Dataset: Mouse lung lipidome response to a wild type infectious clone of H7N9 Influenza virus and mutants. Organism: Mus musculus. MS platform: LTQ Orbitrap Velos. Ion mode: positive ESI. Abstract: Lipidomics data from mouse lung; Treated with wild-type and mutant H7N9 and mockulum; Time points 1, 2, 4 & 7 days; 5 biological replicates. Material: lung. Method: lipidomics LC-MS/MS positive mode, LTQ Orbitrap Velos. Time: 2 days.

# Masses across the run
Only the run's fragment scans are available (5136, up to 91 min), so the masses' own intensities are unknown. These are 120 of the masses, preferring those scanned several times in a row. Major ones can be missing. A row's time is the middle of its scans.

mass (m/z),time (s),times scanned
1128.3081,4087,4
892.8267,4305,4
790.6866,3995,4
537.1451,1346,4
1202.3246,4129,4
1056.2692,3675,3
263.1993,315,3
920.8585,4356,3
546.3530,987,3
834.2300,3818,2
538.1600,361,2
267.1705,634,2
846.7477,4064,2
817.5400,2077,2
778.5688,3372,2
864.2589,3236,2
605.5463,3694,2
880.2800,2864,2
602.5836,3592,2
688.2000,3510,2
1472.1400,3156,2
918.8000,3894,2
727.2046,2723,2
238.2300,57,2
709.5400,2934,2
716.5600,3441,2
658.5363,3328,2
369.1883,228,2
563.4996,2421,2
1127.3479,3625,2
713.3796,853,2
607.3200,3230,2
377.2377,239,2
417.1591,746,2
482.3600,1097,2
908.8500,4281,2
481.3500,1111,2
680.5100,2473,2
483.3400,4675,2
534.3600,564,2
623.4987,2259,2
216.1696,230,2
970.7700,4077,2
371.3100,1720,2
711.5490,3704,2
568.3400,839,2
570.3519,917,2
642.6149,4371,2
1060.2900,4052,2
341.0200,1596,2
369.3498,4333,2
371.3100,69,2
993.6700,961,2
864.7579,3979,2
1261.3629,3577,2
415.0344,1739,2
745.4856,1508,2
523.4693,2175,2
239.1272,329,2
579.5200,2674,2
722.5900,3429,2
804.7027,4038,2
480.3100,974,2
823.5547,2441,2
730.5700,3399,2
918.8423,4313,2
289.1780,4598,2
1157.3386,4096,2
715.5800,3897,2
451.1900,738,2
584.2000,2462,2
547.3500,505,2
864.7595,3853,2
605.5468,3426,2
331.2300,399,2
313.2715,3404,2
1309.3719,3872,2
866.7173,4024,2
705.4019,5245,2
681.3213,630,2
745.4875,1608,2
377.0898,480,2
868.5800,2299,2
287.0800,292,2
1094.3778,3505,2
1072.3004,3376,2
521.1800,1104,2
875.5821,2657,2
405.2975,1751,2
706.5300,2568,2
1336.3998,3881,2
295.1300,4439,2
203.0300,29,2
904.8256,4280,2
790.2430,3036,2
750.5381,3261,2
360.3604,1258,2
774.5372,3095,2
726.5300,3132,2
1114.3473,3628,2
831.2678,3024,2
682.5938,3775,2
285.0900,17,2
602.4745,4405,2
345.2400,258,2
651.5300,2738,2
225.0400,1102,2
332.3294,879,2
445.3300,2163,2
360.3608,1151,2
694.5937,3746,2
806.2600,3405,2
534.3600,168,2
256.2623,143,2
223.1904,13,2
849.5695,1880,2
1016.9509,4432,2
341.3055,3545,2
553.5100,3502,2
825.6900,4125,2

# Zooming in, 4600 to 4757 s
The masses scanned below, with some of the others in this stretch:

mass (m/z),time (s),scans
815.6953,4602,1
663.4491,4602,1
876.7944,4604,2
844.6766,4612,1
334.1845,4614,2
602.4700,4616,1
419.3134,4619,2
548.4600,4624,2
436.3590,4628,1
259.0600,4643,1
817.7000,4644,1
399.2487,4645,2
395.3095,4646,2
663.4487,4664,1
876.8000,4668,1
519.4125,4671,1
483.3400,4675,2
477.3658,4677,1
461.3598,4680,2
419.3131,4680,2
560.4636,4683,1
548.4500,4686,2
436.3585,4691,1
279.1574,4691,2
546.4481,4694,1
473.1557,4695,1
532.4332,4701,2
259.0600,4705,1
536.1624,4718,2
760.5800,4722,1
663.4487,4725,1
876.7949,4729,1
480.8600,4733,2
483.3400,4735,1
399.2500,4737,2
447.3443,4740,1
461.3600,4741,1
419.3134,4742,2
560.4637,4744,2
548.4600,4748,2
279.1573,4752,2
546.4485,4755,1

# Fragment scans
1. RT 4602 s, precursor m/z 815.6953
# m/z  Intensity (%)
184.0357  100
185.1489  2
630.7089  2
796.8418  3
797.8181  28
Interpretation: Probably SM 42:1;O2, C47H95N2O6P, as [M+H]+.

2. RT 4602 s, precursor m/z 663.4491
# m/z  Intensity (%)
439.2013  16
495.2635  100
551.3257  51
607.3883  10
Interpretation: Tris(2,4-di-tert-butylphenyl)phosphate, C42H63O4P, [M+H]+, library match (level 2). SMILES CC(C)(C)c1ccc(OP(=O)(Oc2ccc(C(C)(C)C)cc2C(C)(C)C)Oc2ccc(C(C)(C)C)cc2C(C)(C)C)c(C(C)(C)C)c1. Class: Organic acids and derivatives / Organic phosphoric acids and derivatives.

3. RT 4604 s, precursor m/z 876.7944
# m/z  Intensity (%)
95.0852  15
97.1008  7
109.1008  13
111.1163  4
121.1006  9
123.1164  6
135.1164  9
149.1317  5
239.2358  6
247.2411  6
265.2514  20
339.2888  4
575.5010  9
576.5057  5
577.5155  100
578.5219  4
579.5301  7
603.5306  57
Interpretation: Fragment formulas: 603.5306 C39H71O4+, 577.5155 C37H69O4+, 265.2514 C18H33O+, 95.0852 C7H11+. Level 3: TG 52:2 | C55H102O6 | [M+NH4]+. Only the total of carbons and double bonds is known.

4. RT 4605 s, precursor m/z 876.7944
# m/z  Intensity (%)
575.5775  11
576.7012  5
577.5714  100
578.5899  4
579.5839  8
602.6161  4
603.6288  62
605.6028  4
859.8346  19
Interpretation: The ion is C55H106NO6+. A better scan would help confirm this.

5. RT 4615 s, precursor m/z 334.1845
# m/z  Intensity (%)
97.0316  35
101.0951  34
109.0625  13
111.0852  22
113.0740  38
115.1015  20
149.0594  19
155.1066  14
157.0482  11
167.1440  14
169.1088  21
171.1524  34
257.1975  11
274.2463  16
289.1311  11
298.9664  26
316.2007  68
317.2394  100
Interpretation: Low-mass fragments fit 155.1066 C9H15O2+.

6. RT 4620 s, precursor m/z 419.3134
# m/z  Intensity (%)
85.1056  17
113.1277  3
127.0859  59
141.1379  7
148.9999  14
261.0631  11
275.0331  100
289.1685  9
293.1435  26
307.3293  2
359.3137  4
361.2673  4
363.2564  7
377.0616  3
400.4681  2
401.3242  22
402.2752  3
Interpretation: The ion is C26H43O4+. A better scan would help confirm this. Much of the strong signal is not assigned to this ion.

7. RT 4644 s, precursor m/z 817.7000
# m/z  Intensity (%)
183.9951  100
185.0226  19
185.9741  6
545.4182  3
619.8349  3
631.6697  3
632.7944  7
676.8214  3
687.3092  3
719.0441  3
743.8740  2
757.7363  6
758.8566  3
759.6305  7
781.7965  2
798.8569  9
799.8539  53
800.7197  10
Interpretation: Ion formula probably C47H96N2O6P+. The selected precursor is its M+2 isotope peak.

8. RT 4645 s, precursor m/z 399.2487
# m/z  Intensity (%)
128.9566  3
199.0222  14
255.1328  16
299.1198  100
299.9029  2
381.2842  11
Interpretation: The ion is C18H40O7P+. A better scan would help confirm this. Much of the strong signal is not assigned to this ion.

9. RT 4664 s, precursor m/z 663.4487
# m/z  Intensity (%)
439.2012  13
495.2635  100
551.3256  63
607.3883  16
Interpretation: Neutral losses: C4H8 to 607.3883. Likely Tris(2,4-di-tert-butylphenyl)phosphate, CC(C)(C)c1ccc(OP(=O)(Oc2ccc(C(C)(C)C)cc2C(C)(C)C)Oc2ccc(C(C)(C)C)cc2C(C)(C)C)c(C(C)(C)C)c1 (C42H63O4P, [M+H]+). Class: Organic phosphoric acids and derivatives.
Ranked candidates for C42H63O4P [M+H]+:
Tris(2,4-di-tert-butylphenyl)phosphate, CC(C)(C)c1ccc(OP(=O)(Oc2ccc(C(C)(C)C)cc2C(C)(C)C)Oc2ccc(C(C)(C)C)cc2C(C)(C)C)c(C(C)(C)C)c1 (0.80)
tris(3,5-ditert-butylphenyl) phosphate, CC(C)(C)c1cc(OP(=O)(Oc2cc(C(C)(C)C)cc(C(C)(C)C)c2)Oc2cc(C(C)(C)C)cc(C(C)(C)C)c2)cc(C(C)(C)C)c1 (0.04)
none of these (0.16)

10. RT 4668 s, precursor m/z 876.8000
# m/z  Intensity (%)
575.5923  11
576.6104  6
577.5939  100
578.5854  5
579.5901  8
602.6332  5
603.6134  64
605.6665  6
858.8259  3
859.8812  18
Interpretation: Ion formula probably C55H106NO6+. A better scan would help confirm this.

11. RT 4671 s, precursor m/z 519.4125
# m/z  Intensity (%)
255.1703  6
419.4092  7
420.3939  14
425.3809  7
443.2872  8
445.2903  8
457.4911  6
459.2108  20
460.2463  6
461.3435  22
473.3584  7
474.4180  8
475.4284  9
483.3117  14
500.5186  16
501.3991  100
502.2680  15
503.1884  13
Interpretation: Ion formula probably C31H55N2O4+.

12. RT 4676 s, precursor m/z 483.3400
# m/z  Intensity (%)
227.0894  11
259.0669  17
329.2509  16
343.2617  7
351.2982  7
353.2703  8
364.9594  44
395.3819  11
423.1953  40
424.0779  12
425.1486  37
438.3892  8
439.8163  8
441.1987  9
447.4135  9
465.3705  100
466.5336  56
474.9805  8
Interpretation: Ion formula probably C29H48NaO4+. This ion alone may not settle the call.

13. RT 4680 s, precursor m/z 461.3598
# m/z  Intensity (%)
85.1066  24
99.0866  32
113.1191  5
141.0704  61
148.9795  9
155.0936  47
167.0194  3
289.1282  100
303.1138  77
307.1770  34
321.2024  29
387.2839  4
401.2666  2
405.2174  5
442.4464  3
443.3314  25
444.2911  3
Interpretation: The ion is C29H49O4+. A better scan would help confirm this. Much of the strong signal is not assigned to this ion.

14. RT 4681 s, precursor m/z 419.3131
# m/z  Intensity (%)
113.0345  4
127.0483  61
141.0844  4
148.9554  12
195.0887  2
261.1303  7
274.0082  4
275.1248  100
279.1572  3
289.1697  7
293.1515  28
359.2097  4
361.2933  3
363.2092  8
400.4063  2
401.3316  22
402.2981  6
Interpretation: The ion is C26H43O4+. A better scan would help confirm this. Much of the strong signal is not assigned to this ion.

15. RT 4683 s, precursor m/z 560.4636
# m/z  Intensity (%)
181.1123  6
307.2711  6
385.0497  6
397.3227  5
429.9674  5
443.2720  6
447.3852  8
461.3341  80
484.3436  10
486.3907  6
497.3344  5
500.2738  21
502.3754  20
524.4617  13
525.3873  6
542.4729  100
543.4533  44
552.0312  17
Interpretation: Ion formula probably C35H62NO4+. A better scan would help confirm this. Much of the strong signal is not assigned to this ion.

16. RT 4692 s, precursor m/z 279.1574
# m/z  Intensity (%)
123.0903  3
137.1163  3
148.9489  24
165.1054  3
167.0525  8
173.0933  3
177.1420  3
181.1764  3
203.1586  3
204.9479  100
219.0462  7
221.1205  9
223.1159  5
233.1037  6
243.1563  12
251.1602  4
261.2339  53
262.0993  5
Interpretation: The ion is C16H23O4+. A better scan would help confirm this. Much of the strong signal is not assigned to this ion.

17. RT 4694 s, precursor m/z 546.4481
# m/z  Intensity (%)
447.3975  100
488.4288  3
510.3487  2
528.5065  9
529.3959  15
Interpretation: Ion formula probably C34H60NO4+. A better scan would help confirm this.

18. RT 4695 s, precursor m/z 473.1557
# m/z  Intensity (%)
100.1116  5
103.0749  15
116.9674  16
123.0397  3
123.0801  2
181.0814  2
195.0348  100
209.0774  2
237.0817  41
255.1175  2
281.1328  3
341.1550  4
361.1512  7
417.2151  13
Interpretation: Low-mass fragments fit 103.0749 C5H11O2+, 100.1116 C6H14N+.

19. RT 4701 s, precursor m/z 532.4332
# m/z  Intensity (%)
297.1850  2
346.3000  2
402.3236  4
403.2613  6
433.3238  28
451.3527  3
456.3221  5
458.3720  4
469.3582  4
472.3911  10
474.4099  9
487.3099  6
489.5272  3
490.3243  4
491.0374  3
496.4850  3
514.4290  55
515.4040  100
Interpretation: Ion formula probably C33H58NO4+.

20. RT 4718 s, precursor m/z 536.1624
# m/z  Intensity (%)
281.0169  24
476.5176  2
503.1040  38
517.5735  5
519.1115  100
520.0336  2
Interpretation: Reads as siloxane background ion. A better scan would help confirm this.

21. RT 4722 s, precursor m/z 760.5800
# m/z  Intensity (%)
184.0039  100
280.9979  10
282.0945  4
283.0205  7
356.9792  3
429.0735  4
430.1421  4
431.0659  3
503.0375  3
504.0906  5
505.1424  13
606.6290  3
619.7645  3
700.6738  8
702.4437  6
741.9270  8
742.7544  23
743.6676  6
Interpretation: The ion is C42H83NO8P+. A better scan would help confirm this.

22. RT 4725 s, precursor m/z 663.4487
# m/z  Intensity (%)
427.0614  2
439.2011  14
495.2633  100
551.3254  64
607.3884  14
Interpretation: Neutral losses: C4H8 to 607.3884. Likely Tris(2,4-di-tert-butylphenyl)phosphate, CC(C)(C)c1ccc(OP(=O)(Oc2ccc(C(C)(C)C)cc2C(C)(C)C)Oc2ccc(C(C)(C)C)cc2C(C)(C)C)c(C(C)(C)C)c1 (C42H63O4P, [M+H]+). Class: Organic phosphoric acids and derivatives.
Ranked candidates for C42H63O4P [M+H]+:
Tris(2,4-di-tert-butylphenyl)phosphate, CC(C)(C)c1ccc(OP(=O)(Oc2ccc(C(C)(C)C)cc2C(C)(C)C)Oc2ccc(C(C)(C)C)cc2C(C)(C)C)c(C(C)(C)C)c1 (0.80)
tris(3,5-ditert-butylphenyl) phosphate, CC(C)(C)c1cc(OP(=O)(Oc2cc(C(C)(C)C)cc(C(C)(C)C)c2)Oc2cc(C(C)(C)C)cc(C(C)(C)C)c2)cc(C(C)(C)C)c1 (0.04)
none of these (0.16)

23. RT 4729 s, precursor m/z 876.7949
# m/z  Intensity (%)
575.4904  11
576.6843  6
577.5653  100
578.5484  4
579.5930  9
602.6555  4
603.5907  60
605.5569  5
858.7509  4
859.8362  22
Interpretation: The ion is C55H106NO6+. A better scan would help confirm this.

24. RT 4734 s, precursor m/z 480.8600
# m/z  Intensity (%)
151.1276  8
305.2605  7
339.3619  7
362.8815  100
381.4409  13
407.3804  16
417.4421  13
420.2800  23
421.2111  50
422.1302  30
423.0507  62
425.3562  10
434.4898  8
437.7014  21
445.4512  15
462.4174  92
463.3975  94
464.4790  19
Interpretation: Reads as inorganic or metal-containing ion. A better scan would help confirm this.

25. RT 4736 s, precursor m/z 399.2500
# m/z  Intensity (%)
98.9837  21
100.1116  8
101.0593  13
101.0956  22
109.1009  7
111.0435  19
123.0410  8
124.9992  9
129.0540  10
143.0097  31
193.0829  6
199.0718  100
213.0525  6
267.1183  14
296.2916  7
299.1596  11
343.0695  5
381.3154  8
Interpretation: [M+H]+ of C18H39O7P; probably Tri(butoxyethyl)phosphate, CCCCOCCOP(=O)(OCCOCCCC)OCCOCCCC or a near isomer. Class: Organic phosphoric acids and derivatives.
Ranked candidates for C18H39O7P [M+H]+:
Tri(butoxyethyl)phosphate, CCCCOCCOP(=O)(OCCOCCCC)OCCOCCCC (0.40)
none of these (0.60)

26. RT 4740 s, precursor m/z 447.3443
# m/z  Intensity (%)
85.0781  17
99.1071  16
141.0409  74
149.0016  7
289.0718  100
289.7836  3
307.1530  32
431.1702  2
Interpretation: Ion formula probably C28H47O4+. A better scan would help confirm this. Much of the strong signal is not assigned to this ion.

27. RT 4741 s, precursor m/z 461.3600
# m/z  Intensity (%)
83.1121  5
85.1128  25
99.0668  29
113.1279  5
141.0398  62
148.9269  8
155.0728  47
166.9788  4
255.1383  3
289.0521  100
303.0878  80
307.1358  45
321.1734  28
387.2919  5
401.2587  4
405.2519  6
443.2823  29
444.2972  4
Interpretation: The ion is C29H49O4+. A better scan would help confirm this. Much of the strong signal is not assigned to this ion.

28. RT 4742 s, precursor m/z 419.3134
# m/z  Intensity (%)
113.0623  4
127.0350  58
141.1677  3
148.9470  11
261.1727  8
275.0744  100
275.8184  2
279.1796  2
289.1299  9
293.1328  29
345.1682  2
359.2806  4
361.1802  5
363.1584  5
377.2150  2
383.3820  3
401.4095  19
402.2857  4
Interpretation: Ion formula probably C26H43O4+. A better scan would help confirm this. Much of the strong signal is not assigned to this ion.

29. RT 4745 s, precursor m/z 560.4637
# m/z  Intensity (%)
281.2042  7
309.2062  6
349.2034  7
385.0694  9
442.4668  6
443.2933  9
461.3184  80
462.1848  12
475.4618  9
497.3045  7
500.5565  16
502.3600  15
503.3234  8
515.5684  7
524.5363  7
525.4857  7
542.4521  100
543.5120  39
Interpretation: Ion formula probably C35H62NO4+.

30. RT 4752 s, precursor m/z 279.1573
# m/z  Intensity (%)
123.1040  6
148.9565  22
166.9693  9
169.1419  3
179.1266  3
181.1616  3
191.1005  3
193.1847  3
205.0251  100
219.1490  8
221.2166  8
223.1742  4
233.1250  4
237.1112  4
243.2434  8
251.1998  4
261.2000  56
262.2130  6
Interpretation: The ion is C16H23O4+. A better scan would help confirm this. Much of the strong signal is not assigned to this ion.

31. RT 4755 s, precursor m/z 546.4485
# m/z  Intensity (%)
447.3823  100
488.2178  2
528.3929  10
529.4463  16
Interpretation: Tentative formulas, best first: C34H60NO4+ 0.65.

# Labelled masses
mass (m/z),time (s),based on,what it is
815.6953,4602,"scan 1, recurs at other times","likely SM 42:1;O2, C47H95N2O6P [M+H]+ (perhaps background, or a peak's tail)"
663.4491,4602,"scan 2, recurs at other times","putatively Tris(2,4-di-tert-butylphenyl)phosphate, C42H63O4P [M+H]+, usually a lab contaminant (perhaps background, or a peak's tail)"
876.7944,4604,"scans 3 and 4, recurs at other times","TG 52:2, C55H102O6 [M+NH4]+ (perhaps background, or a peak's tail)"
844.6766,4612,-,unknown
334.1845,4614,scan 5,unknown
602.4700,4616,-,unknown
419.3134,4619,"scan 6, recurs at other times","probably C26H43O4+ (the spectrum may be mixed) (perhaps background, or a peak's tail)"
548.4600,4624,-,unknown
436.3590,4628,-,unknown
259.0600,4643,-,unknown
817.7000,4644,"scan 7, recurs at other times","perhaps an isotope peak of C47H96N2O6P+ (perhaps background, or a peak's tail)"
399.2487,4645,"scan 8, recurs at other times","probably C18H40O7P+ (the spectrum may be mixed) (perhaps background, or a peak's tail)"
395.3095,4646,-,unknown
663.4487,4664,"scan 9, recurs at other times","likely Tris(2,4-di-tert-butylphenyl)phosphate, C42H63O4P [M+H]+, usually a lab contaminant (perhaps background, or a peak's tail)"
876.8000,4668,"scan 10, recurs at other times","tentatively C55H106NO6+ (perhaps background, or a peak's tail)"
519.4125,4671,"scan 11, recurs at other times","tentatively C31H55N2O4+ (perhaps background, or a peak's tail)"
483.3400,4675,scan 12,tentatively C29H48NaO4+
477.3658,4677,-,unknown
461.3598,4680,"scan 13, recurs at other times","probably C29H49O4+ (the spectrum may be mixed) (perhaps background, or a peak's tail)"
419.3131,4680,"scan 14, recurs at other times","probably C26H43O4+ (the spectrum may be mixed) (perhaps background, or a peak's tail)"
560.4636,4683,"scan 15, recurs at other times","tentatively C35H62NO4+ (the spectrum may be mixed) (perhaps background, or a peak's tail)"
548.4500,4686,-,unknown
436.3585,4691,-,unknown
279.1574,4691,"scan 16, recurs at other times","probably C16H23O4+ (the spectrum may be mixed) (perhaps background, or a peak's tail)"
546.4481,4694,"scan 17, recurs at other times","tentatively C34H60NO4+ (perhaps background, or a peak's tail)"
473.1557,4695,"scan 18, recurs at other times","unknown (perhaps background, or a peak's tail)"
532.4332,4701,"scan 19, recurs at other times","tentatively C33H58NO4+ (perhaps background, or a peak's tail)"
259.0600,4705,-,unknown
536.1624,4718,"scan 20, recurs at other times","probably a siloxane background ion (perhaps background, or a peak's tail)"
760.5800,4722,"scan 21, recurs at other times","probably C42H83NO8P+ (perhaps background, or a peak's tail)"
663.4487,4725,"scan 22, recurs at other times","likely Tris(2,4-di-tert-butylphenyl)phosphate, C42H63O4P [M+H]+, usually a lab contaminant (perhaps background, or a peak's tail)"
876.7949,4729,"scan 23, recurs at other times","probably C55H106NO6+ (perhaps background, or a peak's tail)"
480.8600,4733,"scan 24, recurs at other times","probably an inorganic or metal-containing ion (perhaps background, or a peak's tail)"
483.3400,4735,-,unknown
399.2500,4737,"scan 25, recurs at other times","likely Tri(butoxyethyl)phosphate or an isomer, C18H39O7P [M+H]+, usually a lab contaminant (perhaps background, or a peak's tail)"
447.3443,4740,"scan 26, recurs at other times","tentatively C28H47O4+ (the spectrum may be mixed) (perhaps background, or a peak's tail)"
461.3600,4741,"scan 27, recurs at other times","probably C29H49O4+ (the spectrum may be mixed) (perhaps background, or a peak's tail)"
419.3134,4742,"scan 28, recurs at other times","tentatively C26H43O4+ (the spectrum may be mixed) (perhaps background, or a peak's tail)"
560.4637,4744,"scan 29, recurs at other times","tentatively C35H62NO4+ (perhaps background, or a peak's tail)"
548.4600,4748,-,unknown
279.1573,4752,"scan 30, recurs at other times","probably C16H23O4+ (the spectrum may be mixed) (perhaps background, or a peak's tail)"
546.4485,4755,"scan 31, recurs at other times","unknown (perhaps background, or a peak's tail)"